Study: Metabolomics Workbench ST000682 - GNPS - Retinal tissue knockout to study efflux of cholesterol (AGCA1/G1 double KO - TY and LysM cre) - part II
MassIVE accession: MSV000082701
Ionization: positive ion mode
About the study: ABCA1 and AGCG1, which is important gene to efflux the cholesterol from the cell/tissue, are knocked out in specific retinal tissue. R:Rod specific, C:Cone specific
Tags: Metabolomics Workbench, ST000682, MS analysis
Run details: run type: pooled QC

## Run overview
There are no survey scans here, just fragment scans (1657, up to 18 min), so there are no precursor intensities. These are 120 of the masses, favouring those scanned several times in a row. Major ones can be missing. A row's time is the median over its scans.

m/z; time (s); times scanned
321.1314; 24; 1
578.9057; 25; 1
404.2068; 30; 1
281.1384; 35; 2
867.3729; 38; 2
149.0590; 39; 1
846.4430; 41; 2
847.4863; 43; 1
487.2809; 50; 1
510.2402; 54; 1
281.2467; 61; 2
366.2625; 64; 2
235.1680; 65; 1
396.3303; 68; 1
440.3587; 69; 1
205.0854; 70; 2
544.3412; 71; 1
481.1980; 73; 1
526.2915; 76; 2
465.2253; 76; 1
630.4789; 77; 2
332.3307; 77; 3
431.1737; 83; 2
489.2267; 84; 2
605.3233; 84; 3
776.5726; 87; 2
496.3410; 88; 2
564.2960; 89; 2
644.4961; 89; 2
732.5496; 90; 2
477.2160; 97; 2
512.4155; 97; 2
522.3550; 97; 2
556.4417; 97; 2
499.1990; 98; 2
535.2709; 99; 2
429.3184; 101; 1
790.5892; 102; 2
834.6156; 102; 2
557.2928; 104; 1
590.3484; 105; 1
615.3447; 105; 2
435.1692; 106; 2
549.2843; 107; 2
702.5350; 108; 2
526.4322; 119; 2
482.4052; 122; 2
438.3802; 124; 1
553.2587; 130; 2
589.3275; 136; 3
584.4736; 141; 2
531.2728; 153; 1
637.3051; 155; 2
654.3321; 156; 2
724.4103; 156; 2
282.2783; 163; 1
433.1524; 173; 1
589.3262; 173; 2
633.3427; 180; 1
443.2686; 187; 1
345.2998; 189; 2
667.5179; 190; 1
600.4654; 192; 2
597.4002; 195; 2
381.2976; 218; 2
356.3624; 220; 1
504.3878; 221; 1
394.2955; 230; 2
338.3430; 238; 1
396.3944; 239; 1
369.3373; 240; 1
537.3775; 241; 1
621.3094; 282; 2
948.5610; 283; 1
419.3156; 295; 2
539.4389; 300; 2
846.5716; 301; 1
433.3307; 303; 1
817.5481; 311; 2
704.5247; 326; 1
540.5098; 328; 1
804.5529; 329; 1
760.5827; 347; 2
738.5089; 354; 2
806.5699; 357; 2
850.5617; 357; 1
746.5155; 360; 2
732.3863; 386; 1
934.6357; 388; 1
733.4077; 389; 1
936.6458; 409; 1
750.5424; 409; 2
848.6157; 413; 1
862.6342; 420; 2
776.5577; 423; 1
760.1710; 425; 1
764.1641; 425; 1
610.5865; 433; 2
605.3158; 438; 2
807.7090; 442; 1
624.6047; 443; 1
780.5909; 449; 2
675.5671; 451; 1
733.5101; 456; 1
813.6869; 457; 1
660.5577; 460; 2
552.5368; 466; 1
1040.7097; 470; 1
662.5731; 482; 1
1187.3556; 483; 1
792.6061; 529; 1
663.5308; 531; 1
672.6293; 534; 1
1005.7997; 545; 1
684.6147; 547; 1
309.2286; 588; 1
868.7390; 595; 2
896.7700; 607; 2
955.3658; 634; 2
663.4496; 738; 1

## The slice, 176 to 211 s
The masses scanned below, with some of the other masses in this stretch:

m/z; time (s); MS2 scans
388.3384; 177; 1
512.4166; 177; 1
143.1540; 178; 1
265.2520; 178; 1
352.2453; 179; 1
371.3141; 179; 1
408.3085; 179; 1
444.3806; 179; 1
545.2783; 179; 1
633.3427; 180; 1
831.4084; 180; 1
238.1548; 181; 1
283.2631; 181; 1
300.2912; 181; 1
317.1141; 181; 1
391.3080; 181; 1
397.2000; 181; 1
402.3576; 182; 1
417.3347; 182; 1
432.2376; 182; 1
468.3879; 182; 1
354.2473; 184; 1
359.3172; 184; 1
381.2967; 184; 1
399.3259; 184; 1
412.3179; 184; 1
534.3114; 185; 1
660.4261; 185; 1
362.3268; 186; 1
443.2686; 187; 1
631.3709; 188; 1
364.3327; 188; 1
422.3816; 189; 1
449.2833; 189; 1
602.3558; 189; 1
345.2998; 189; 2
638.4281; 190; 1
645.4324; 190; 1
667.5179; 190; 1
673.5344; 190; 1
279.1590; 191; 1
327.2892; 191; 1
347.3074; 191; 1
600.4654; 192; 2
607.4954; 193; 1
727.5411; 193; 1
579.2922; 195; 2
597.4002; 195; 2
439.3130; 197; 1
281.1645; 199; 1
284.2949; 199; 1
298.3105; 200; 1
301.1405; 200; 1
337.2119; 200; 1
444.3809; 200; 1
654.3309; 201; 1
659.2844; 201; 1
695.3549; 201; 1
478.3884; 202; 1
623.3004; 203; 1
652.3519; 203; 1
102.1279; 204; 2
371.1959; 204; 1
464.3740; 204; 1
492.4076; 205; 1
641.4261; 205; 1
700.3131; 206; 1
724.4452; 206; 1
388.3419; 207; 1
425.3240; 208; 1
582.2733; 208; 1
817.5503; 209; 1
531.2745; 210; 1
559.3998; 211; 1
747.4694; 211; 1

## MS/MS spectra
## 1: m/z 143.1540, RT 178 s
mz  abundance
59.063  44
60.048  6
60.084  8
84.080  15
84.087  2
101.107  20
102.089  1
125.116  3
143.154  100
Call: Likely formula C8H18N2 ([M+H]+, ion C8H19N2+).

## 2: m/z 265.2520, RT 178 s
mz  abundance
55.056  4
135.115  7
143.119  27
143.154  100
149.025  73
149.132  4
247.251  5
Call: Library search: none. No formula scored well.

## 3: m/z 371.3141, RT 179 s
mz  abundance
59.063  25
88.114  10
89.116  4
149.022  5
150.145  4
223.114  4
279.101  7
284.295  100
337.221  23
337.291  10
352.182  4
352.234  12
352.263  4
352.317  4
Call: Ion formula probably C22H43O4+. This scan alone may not settle the call.

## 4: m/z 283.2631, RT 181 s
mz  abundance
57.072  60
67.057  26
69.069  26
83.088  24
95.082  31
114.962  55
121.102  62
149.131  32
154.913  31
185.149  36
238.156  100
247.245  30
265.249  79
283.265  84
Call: Assigned ions: 121.102 C9H13+, 69.069 C5H9+. Composition C18H35O2+; not identified further. Much of the strong signal is not assigned to this ion.

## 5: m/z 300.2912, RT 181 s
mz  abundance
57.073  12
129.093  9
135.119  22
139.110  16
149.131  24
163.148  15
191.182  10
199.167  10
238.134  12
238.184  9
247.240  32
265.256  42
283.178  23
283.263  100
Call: Ion formula probably C18H38NO2+. Another ion of the same compound would help confirm this.

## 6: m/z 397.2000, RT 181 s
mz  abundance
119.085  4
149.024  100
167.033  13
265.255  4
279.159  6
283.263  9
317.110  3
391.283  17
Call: Ion formula probably C24H29O5+. (p = 0.60)

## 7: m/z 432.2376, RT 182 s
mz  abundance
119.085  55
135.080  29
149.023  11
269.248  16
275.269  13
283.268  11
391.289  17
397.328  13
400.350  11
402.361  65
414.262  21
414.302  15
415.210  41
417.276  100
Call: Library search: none. No formula scored well. Neutral losses: NH3 to 415.210. Fragments with one fitting formula: 119.085 C9H11+.

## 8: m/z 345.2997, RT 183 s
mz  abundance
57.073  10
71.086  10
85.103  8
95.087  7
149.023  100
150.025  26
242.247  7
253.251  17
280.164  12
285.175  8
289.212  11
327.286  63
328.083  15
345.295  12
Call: Composition C20H41O4+; not identified further. This scan alone may not settle the call.

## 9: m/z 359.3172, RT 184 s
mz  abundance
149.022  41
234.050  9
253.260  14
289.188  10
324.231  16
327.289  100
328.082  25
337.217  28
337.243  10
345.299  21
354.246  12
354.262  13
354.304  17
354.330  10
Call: Ion formula probably C21H43O4+.

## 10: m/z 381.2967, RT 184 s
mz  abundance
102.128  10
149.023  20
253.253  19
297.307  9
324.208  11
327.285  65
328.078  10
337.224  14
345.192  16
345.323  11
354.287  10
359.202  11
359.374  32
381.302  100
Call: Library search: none. No formula scored well. Neutral losses: HCN to 354.287. Fragments with one fitting formula: 102.128 C6H16N+.

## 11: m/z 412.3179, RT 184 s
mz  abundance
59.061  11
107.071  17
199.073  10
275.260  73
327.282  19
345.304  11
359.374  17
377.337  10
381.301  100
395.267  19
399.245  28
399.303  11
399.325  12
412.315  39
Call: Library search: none. Ranked ion formulas (unconfirmed): C22H42N3O4+ 0.15. Fragments with one fitting formula: 107.071 C4H11O3+, 59.061 C2H7N2+.

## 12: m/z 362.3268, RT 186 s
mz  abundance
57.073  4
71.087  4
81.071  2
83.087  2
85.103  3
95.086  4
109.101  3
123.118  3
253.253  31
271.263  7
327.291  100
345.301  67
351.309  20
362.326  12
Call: Probably MG 17:0, C20H40O4, as [M+NH4]+. (p = 0.83)

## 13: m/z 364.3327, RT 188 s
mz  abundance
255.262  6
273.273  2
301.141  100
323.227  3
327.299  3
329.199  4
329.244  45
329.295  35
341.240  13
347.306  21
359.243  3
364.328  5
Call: Ion formula probably C20H44NO4+. What was isolated is the M+2 isotope of that ion.

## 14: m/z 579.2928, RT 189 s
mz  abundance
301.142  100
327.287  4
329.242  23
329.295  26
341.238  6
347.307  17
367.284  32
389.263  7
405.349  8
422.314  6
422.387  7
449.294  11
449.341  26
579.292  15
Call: Ion formula probably C32H44NaO8+.

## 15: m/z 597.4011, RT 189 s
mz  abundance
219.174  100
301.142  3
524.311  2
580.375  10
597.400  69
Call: Likely Cn1c(=O)n(Cc2cc(C(C)(C)C)c(O)c(C(C)(C)C)c2)c(=O)n(Cc2cc(C(C)(C)C)c(O)c(C(C)(C)C)c2)c1=O (C34H49N3O5, [M+NH4]+). Another ion of the same compound would help confirm this. (p = 0.72)

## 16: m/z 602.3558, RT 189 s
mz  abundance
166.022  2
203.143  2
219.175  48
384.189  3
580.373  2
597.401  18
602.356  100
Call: Likely Cn1c(=O)n(Cc2cc(C(C)(C)C)c(O)c(C(C)(C)C)c2)c(=O)n(Cc2cc(C(C)(C)C)c(O)c(C(C)(C)C)c2)c1=O (C34H49N3O5, [M+Na]+). (p = 0.77).
Chance of each structure for C34H49N3O5 [M+Na]+:
Cn1c(=O)n(Cc2cc(C(C)(C)C)c(O)c(C(C)(C)C)c2)c(=O)n(Cc2cc(C(C)(C)C)c(O)c(C(C)(C)C)c2)c1=O (0.77)
something else (0.23)

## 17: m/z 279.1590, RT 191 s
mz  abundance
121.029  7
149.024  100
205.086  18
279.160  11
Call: Fragment formulas: 205.086 C12H13O3+, 149.024 C8H5O3+, 121.029 C7H5O2+. [M+H]+ of C16H22O4; a weak lead is Dibutyl phthalate, CCCCOC(=O)c1ccccc1C(=O)OCCCC or something close to it. (p = 0.52).
Chance of each structure for C16H22O4 [M+H]+:
Dibutyl phthalate, CCCCOC(=O)c1ccccc1C(=O)OCCCC (0.37)
Butyl isobutyl phthalate, CCCCOC(=O)c1ccccc1C(=O)OCC(C)C (0.10)
Octyl hydrogen phthalate, CCCCCCCCOC(=O)c1ccccc1C(=O)O (0.09)
Diisobutyl phthalate, CC(C)COC(=O)c1ccccc1C(=O)OCC(C)C (0.06)
something else (0.38)

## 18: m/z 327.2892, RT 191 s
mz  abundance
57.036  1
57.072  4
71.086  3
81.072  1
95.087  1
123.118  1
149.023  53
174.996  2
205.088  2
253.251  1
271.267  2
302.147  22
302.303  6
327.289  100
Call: Composition C20H39O3+; not identified further. This scan alone may not settle the call.

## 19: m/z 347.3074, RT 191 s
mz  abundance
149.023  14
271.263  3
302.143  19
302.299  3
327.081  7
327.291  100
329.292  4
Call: Tentatively the lipid MG 17:0 (C20H40O4, [M+H]+). What was isolated is the M+2 isotope of that ion. (p = 0.69)

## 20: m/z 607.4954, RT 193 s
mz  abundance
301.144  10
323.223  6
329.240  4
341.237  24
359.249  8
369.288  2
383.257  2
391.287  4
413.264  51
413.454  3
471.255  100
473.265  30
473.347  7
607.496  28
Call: Assigned product ions: 391.287 C24H39O4+, 323.223 C19H31O4+. Ion formula probably C37H67O6+. Much of the strong signal is not assigned to this ion.

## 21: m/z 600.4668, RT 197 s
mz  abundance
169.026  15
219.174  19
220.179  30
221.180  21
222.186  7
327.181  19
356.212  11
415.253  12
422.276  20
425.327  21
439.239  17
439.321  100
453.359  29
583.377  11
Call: Ion formula probably C30H66NO10+. This spectrum alone may not be enough to confirm it.

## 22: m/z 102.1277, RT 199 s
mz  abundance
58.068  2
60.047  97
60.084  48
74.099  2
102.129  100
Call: Ion formula probably C6H16N+. Much of the strong signal is not assigned to this ion.

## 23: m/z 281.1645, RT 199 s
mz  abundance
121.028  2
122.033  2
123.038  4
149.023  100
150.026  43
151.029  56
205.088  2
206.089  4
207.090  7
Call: Ion formula probably C16H23O4+. What was isolated is the M+2 isotope of that ion. (p = 0.51)

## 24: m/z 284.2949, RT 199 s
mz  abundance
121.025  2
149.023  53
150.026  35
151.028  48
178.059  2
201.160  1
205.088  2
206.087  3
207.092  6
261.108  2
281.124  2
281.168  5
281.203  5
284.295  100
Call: Ion formula probably C18H38NO+. Much of the strong signal is not assigned to this ion.

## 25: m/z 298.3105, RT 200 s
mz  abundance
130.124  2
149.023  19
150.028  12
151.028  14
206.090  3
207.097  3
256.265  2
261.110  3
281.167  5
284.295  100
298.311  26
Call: Composition C19H40NO+; not identified further. (p = 0.94)

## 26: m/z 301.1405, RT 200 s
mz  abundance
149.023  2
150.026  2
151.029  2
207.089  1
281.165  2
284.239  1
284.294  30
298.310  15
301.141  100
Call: Ion formula probably C16H22NaO4+. This scan alone may not settle the call.

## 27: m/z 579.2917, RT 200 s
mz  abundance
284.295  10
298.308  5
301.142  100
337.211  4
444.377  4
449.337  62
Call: Composition C32H44NaO8+; not identified further. This scan alone may not settle the call. (p = 0.96)

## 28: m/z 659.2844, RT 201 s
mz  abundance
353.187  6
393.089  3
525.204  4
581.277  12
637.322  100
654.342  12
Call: Ion formula probably C33H50NaO8P2+. Much of the strong signal is not assigned to this ion.

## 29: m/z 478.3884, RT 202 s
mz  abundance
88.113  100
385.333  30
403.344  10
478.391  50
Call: Ion formula probably C29H52NO4+. This scan alone may not settle the call.

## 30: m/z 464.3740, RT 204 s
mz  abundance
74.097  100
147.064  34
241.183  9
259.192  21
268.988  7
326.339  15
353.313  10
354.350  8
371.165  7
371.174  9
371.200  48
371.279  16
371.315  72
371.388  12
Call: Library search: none. No formula scored well. Fragments with one fitting formula: 74.097 C4H12N+.

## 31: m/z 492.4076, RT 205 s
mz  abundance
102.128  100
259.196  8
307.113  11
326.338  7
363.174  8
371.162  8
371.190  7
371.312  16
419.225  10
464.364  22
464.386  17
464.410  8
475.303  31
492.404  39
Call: Ion formula probably C30H54NO4+. This scan alone may not settle the call. (p = 0.69)

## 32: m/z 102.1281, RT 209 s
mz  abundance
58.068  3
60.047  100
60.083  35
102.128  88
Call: Ion formula probably C6H16N+. Much of the strong signal is not assigned to this ion.

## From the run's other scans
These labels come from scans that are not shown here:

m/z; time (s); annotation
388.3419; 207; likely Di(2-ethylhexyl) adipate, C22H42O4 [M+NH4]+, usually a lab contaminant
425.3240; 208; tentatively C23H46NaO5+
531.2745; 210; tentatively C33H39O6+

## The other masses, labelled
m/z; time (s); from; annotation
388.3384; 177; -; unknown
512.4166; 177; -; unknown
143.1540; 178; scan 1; probably C8H18N2 [M+H]+
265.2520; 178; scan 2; unknown
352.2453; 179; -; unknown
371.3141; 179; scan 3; tentatively C22H43O4+
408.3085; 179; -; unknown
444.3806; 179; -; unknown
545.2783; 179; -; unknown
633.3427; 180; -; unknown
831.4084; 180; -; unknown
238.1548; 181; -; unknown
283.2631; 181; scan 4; probably C18H35O2+ (the spectrum may be mixed)
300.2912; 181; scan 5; tentatively C18H38NO2+
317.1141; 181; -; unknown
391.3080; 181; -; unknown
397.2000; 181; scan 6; tentatively C24H29O5+
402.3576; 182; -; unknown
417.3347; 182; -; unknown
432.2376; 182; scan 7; unknown
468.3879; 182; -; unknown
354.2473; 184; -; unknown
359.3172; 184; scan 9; tentatively C21H43O4+
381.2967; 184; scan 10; unknown
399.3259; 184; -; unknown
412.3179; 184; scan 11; unknown
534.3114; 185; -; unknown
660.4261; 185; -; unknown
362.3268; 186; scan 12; likely MG 17:0, C20H40O4 [M+NH4]+
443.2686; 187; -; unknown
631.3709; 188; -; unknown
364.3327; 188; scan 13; perhaps an isotope peak of C20H44NO4+
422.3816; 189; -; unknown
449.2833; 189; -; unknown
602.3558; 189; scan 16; likely Cn1c(=O)n(Cc2cc(C(C)(C)C)c(O)c(C(C)(C)C)c2)c(=O)n(Cc2cc(C(C)(C)C)c(O)c(C(C)(C)C)c2)c1=O, C34H49N3O5 [M+Na]+, usually a lab contaminant
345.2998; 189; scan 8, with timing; probably [M+H]+ of the molecule that gives 362.3268 (likely MG 17:0)
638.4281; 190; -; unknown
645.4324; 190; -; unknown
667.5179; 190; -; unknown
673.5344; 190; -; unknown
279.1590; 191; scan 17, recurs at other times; tentatively Dibutyl phthalate or an isomer, C16H22O4 [M+H]+, usually a lab contaminant (perhaps background, or a peak's tail)
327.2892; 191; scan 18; probably C20H39O3+
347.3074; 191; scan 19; perhaps an isotope peak of C20H41O4+
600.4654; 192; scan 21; tentatively C30H66NO10+
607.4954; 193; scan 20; tentatively C37H67O6+ (the spectrum may be mixed)
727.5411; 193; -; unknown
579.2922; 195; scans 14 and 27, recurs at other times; tentatively C32H44NaO8+ (perhaps background, or a peak's tail)
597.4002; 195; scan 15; likely Cn1c(=O)n(Cc2cc(C(C)(C)C)c(O)c(C(C)(C)C)c2)c(=O)n(Cc2cc(C(C)(C)C)c(O)c(C(C)(C)C)c2)c1=O, C34H49N3O5 [M+NH4]+, usually a lab contaminant
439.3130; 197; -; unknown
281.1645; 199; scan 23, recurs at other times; perhaps an isotope peak of C16H23O4+ (perhaps background, or a peak's tail)
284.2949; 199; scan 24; tentatively C18H38NO+ (the spectrum may be mixed)
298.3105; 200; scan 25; C19H40NO+
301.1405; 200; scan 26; tentatively C16H22NaO4+
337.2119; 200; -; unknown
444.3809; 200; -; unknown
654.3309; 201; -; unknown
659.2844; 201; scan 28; tentatively C33H50NaO8P2+ (the spectrum may be mixed)
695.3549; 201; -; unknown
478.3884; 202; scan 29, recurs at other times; tentatively C29H52NO4+ (perhaps background, or a peak's tail)
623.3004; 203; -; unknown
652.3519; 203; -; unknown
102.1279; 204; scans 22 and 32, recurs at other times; tentatively C6H16N+ (the spectrum may be mixed) (perhaps background, or a peak's tail)
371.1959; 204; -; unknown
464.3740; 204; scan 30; unknown
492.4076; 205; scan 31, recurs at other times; tentatively C30H54NO4+ (perhaps background, or a peak's tail)
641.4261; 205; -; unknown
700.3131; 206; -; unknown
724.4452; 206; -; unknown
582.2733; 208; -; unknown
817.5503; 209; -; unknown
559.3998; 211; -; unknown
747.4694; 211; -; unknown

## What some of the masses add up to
- At 186 s, 2 masses probably come from one molecule, likely MG 17:0 (C20H40O4): 362.3268 [M+NH4]+ and 345.2998 [M+H]+.